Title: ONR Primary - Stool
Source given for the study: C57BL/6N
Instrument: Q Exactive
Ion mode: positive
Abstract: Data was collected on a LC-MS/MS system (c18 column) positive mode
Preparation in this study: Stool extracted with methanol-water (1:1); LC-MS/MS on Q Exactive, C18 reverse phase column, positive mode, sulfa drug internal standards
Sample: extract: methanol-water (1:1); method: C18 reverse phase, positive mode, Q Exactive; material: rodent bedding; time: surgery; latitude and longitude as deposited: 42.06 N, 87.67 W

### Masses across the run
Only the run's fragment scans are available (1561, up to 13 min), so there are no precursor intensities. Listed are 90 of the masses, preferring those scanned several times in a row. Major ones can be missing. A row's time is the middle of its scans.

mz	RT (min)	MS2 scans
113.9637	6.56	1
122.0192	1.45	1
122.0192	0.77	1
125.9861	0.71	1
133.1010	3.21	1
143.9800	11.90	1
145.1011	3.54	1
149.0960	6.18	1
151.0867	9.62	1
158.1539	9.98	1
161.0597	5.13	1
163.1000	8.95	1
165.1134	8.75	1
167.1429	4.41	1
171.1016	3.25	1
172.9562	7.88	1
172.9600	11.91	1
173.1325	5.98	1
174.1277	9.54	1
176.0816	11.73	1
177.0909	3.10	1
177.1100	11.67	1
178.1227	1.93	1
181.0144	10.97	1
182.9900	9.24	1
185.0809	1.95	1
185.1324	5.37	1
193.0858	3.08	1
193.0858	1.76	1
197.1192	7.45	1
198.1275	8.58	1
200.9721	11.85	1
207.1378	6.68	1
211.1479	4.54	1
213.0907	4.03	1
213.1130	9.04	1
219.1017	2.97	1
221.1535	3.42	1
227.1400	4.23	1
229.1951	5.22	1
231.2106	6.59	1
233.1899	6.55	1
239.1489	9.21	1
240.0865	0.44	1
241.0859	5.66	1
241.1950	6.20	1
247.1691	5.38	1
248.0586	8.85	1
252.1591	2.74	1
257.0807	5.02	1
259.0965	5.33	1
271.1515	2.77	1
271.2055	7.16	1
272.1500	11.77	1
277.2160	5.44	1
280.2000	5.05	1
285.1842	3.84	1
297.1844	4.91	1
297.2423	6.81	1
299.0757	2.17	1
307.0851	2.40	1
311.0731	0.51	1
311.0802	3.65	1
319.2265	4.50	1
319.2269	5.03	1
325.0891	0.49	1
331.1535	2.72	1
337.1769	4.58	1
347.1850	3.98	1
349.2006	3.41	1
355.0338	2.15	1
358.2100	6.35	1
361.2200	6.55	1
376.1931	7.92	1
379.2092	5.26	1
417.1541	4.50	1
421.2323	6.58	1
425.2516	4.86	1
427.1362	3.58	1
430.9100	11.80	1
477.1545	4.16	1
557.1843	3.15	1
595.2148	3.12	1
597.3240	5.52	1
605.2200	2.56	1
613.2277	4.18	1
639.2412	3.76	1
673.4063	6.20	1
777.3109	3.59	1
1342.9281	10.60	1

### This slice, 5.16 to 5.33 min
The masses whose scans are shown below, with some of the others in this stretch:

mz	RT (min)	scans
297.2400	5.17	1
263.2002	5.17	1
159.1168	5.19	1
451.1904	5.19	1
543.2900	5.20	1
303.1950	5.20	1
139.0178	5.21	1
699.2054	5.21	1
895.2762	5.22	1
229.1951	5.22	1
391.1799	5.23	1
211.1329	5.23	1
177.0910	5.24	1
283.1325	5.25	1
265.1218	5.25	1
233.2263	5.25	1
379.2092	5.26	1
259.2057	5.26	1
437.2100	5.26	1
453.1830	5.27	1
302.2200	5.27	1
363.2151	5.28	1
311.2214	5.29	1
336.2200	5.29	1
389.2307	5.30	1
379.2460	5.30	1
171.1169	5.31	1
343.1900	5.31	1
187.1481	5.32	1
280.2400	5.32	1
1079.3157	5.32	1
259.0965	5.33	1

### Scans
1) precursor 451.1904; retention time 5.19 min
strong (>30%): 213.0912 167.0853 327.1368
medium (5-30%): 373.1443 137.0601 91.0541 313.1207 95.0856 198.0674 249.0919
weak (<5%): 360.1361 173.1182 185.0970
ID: Precursor loses C6H6 to 373.1443. Fragments with one fitting formula: 137.0601 C8H9O2+, 95.0856 C7H11+, 91.0541 C7H7+. Commonly read as 91.0541 (benzyl or tropylium), though other structures fit. Formula: undetermined. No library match.

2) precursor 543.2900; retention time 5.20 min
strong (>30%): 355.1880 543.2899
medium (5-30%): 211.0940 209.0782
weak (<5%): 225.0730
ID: C29H44NaO8+; most likely C29H44O8 as [M+Na]+. No structure assigned. Confidence 0.98.
Fragment ions:
m/z 543.2899 C29H44NaO8+ (precursor)
m/z 355.1880 C20H28NaO4+
m/z 225.0730 C9H14NaO5+
m/z 211.0940 C9H16NaO4+
m/z 209.0782 C9H14NaO4+

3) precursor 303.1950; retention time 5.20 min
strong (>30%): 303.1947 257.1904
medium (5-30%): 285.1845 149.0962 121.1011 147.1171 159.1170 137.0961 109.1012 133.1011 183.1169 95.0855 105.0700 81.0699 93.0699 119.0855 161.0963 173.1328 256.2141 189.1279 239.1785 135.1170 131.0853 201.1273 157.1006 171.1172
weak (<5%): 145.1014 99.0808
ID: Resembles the [M+H-H2O]+ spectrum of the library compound (C=C1CCC2C(C)(C(=O)O)CCCC2(C)C1CCC(=CCO)CO, m/z 319.2268); the precursor differs by -CH4. Ion formula C19H27O3+. The formula is firmer than the structure.
Fragment ions:
m/z 303.1947 C19H27O3+ (precursor)
m/z 285.1845 C19H25O2+
m/z 257.1904 C18H25O+
m/z 239.1785 C18H23+
m/z 183.1169 C14H15+
m/z 173.1328 C13H17+
m/z 171.1172 C13H15+
m/z 161.0963 C11H13O+
m/z 159.1170 C12H15+
m/z 157.1006 C12H13+
m/z 149.0962 C10H13O+
m/z 147.1171 C11H15+
m/z 145.1014 C11H13+
m/z 135.1170 C10H15+
m/z 133.1011 C10H13+
m/z 131.0853 C10H11+
m/z 121.1011 C9H13+
m/z 119.0855 C9H11+
m/z 109.1012 C8H13+
m/z 105.0700 C8H9+
m/z 95.0855 C7H11+
m/z 93.0699 C7H9+
m/z 81.0699 C6H9+

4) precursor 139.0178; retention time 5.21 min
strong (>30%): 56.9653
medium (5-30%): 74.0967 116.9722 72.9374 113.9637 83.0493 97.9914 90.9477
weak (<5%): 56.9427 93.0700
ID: Likely inorganic or metal-containing ion. Confidence 0.80.

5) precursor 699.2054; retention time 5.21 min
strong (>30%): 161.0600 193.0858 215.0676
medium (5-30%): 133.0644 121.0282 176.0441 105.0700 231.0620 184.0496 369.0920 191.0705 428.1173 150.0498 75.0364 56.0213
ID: Tentatively COc1cc(C(O)C(COC(=O)c2ccc(O)cc2)Oc2c(OC)cc(C=CCOC(=O)c3ccc(O)cc3)cc2OC)cc(OC)c1O or a related isomer (C36H36O13, [M+Na]+). Confidence 0.51. Likely class: Furanoid lignans.
Chance of each structure for C36H36O13 [M+Na]+:
0.25 COc1cc(C(O)C(COC(=O)c2ccc(O)cc2)Oc2c(OC)cc(C=CCOC(=O)c3ccc(O)cc3)cc2OC)cc(OC)c1O
0.10 Quiquelignan f, COc1ccc(C(O)C(COC(=O)c2ccc(O)cc2)Oc2c(OC)cc(C=CCOC(=O)c3ccc(O)cc3)cc2OC)c(OC)c1O
0.65 other
Fragment ions:
m/z 231.0620 C11H12NaO4+
m/z 215.0676 C11H12NaO3+
m/z 193.0858 C11H13O3+
m/z 191.0705 C11H11O3+
m/z 176.0441 C8H9NaO3+•
m/z 161.0600 C10H9O2+
m/z 133.0644 C9H9O+
m/z 121.0282 C7H5O2+
m/z 105.0700 C8H9+

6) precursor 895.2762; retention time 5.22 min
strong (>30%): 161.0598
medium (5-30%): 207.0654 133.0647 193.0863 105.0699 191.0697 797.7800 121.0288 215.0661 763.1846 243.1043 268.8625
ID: C46H48NaO17+; most likely C46H48O17 as [M+Na]+. No structure assigned. Confidence 0.85.
Fragment ions:
m/z 207.0654 C11H11O4+
m/z 193.0863 C11H13O3+
m/z 191.0697 C11H11O3+
m/z 161.0598 C10H9O2+
m/z 133.0647 C9H9O+
m/z 121.0288 C7H5O2+
m/z 105.0699 C8H9+

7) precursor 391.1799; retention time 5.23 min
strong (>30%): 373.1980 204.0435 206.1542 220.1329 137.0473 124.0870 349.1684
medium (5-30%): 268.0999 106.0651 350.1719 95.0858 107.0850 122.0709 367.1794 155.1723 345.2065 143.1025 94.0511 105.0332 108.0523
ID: Fragments with one fitting formula: 124.0870 C6H10N3+, 122.0709 C6H8N3+, 106.0651 C7H8N+, 105.0332 C7H5O+, 95.0858 C7H11+. Formula: undetermined. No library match.

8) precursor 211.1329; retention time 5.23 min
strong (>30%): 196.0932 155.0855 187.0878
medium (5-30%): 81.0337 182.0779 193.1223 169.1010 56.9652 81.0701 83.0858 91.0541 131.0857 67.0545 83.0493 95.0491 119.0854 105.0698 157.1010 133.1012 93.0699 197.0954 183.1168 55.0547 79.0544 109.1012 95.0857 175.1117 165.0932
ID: C12H19O3+; most likely C12H18O3 as [M+H]+. No structure assigned.

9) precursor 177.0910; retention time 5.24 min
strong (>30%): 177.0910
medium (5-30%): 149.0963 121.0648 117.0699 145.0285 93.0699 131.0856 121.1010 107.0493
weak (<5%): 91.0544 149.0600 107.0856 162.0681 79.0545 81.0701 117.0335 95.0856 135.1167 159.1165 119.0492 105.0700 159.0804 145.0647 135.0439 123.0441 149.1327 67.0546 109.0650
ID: Ion formula C11H13O2+; adduct and structure open. Confidence 0.99.
Fragment ions:
m/z 177.0910 C11H13O2+ (precursor)
m/z 162.0681 C10H10O2+•
m/z 159.0804 C11H11O+
m/z 149.0963 C10H13O+
m/z 149.0600 C9H9O2+
m/z 145.0647 C10H9O+
m/z 135.0439 C8H7O2+
m/z 131.0856 C10H11+
m/z 123.0441 C7H7O2+
m/z 121.1010 C9H13+
m/z 121.0648 C8H9O+
m/z 119.0492 C8H7O+
m/z 117.0699 C9H9+
m/z 117.0335 C8H5O+
m/z 109.0650 C7H9O+
m/z 107.0856 C8H11+
m/z 107.0493 C7H7O+
m/z 105.0700 C8H9+
m/z 95.0856 C7H11+
m/z 93.0699 C7H9+
m/z 91.0544 C7H7+
m/z 81.0701 C6H9+
m/z 79.0545 C6H7+
m/z 67.0546 C5H7+

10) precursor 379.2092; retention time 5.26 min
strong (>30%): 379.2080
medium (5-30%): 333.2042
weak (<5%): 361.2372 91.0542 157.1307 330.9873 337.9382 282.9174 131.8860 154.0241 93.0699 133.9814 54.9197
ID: Tentative composition C19H32NaO6+. Confidence 0.88.
Fragment ions:
m/z 379.2080 C19H32NaO6+ (precursor)
m/z 333.2042 C18H30NaO4+
m/z 93.0699 C7H9+
m/z 91.0542 C7H7+

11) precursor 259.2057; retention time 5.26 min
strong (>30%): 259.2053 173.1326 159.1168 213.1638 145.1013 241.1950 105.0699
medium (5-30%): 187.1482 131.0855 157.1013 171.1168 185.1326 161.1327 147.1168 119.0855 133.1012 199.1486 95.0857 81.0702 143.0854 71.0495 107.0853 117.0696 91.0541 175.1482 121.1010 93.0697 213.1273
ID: Ion formula C18H27O+; adduct and structure open. Confidence 1.00.
Fragment ions:
m/z 259.2053 C18H27O+ (precursor)
m/z 241.1950 C18H25+
m/z 213.1638 C16H21+
m/z 199.1486 C15H19+
m/z 187.1482 C14H19+
m/z 185.1326 C14H17+
m/z 175.1482 C13H19+
m/z 173.1326 C13H17+
m/z 171.1168 C13H15+
m/z 161.1327 C12H17+
m/z 159.1168 C12H15+
m/z 157.1013 C12H13+
m/z 147.1168 C11H15+
m/z 145.1013 C11H13+
m/z 143.0854 C11H11+
m/z 133.1012 C10H13+
m/z 131.0855 C10H11+
m/z 121.1010 C9H13+
m/z 119.0855 C9H11+
m/z 117.0696 C9H9+
m/z 107.0853 C8H11+
m/z 105.0699 C8H9+
m/z 95.0857 C7H11+
m/z 93.0697 C7H9+
m/z 91.0541 C7H7+
m/z 81.0702 C6H9+
m/z 71.0495 C4H7O+

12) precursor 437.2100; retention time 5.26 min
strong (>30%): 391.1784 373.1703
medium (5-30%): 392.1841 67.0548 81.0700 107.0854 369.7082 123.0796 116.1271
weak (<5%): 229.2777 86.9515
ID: Fragments with one fitting formula: 107.0854 C8H11+, 81.0700 C6H9+. Formula: undetermined. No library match.

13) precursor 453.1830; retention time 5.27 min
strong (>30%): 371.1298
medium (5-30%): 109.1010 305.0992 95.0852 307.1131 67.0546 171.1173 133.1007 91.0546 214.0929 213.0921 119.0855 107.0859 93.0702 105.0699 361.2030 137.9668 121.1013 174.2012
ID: Fragments with one fitting formula: 171.1173 C13H15+, 133.1007 C10H13+, 121.1013 C9H13+, 119.0855 C9H11+, 109.1010 C8H13+, 107.0859 C8H11+, 105.0699 C8H9+, 95.0852 C7H11+, 93.0702 C7H9+, 91.0546 C7H7+, 67.0546 C5H7+. Formula: undetermined. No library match.

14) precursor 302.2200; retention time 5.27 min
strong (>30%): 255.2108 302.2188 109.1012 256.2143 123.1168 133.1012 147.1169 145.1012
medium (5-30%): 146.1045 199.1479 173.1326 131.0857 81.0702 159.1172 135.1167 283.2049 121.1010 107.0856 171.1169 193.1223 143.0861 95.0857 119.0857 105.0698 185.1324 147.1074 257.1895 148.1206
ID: Fragments with one fitting formula: 147.1169 C11H15+, 135.1167 C10H15+, 133.1012 C10H13+, 123.1168 C9H15+, 121.1010 C9H13+, 119.0857 C9H11+, 109.1012 C8H13+, 107.0856 C8H11+, 105.0698 C8H9+, 95.0857 C7H11+, 81.0702 C6H9+. Formula: undetermined. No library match.

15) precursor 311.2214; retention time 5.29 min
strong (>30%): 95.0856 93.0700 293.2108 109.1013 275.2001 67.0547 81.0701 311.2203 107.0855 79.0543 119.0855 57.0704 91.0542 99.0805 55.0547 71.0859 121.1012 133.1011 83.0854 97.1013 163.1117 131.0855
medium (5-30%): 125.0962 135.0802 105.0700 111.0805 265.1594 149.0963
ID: Ion formula C18H31O4+; adduct and structure open. Confidence 1.00.
Fragment ions:
m/z 311.2203 C18H31O4+ (precursor)
m/z 293.2108 C18H29O3+
m/z 275.2001 C18H27O2+
m/z 163.1117 C11H15O+
m/z 149.0963 C10H13O+
m/z 135.0802 C9H11O+
m/z 133.1011 C10H13+
m/z 131.0855 C10H11+
m/z 125.0962 C8H13O+
m/z 121.1012 C9H13+
m/z 119.0855 C9H11+
m/z 111.0805 C7H11O+
m/z 109.1013 C8H13+
m/z 107.0855 C8H11+
m/z 105.0700 C8H9+
m/z 99.0805 C6H11O+
m/z 97.1013 C7H13+
m/z 95.0856 C7H11+
m/z 93.0700 C7H9+
m/z 91.0542 C7H7+
m/z 83.0854 C6H11+
m/z 81.0701 C6H9+
m/z 79.0543 C6H7+
m/z 71.0859 C5H11+
m/z 67.0547 C5H7+
m/z 57.0704 C4H9+
m/z 55.0547 C4H7+

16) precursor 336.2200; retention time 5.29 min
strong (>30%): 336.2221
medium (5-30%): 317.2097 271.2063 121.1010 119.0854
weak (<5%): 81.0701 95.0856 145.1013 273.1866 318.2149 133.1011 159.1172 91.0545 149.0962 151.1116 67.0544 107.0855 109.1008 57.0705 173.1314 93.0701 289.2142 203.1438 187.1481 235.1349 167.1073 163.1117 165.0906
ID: Fragments with one fitting formula: 159.1172 C12H15+, 145.1013 C11H13+, 133.1011 C10H13+, 121.1010 C9H13+, 119.0854 C9H11+, 109.1008 C8H13+, 107.0855 C8H11+, 95.0856 C7H11+, 93.0701 C7H9+, 91.0545 C7H7+, 81.0701 C6H9+, 67.0544 C5H7+. Commonly read as 91.0545 (benzyl or tropylium), though other structures fit. Formula: undetermined. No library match.

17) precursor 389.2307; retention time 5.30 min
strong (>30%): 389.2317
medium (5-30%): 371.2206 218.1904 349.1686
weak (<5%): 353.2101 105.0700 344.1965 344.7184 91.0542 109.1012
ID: Precursor loses H2O to 371.2206, 2 H2O to 353.2101. Fragments with one fitting formula: 109.1012 C8H13+, 105.0700 C8H9+, 91.0542 C7H7+. Formula: undetermined. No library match.

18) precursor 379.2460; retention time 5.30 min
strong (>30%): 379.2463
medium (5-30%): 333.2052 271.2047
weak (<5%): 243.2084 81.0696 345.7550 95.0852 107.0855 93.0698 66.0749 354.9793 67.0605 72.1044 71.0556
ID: Precursor loses C2H6O to 333.2052. Fragments with one fitting formula: 107.0855 C8H11+, 95.0852 C7H11+, 93.0698 C7H9+, 81.0696 C6H9+. Formula: undetermined. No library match.

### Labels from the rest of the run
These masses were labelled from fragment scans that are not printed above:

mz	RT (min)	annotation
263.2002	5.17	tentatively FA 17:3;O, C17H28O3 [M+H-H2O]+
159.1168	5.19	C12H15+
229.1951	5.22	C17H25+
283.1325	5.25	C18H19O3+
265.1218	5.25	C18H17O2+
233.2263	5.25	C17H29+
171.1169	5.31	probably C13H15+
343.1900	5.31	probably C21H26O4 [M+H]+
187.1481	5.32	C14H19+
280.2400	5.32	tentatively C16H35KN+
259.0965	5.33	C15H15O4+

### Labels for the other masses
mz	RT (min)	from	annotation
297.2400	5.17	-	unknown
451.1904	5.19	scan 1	unknown
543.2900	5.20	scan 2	probably C29H44O8 [M+Na]+
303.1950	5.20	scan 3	C19H27O3+
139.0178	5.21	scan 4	probably an inorganic or metal-containing ion
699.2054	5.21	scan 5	tentatively COc1cc(C(O)C(COC(=O)c2ccc(O)cc2)Oc2c(OC)cc(C=CCOC(=O)c3ccc(O)cc3)cc2OC)cc(OC)c1O or an isomer, C36H36O13 [M+Na]+
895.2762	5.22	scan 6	probably C46H48O17 [M+Na]+
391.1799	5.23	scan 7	unknown
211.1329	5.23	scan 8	probably C12H18O3 [M+H]+
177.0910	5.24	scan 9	C11H13O2+
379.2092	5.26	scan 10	tentatively C19H32NaO6+
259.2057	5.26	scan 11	C18H27O+
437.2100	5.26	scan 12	unknown
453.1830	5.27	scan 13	unknown
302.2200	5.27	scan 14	unknown
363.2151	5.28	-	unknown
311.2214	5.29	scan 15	C18H31O4+
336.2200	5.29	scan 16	unknown
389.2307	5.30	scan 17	unknown
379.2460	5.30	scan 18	unknown
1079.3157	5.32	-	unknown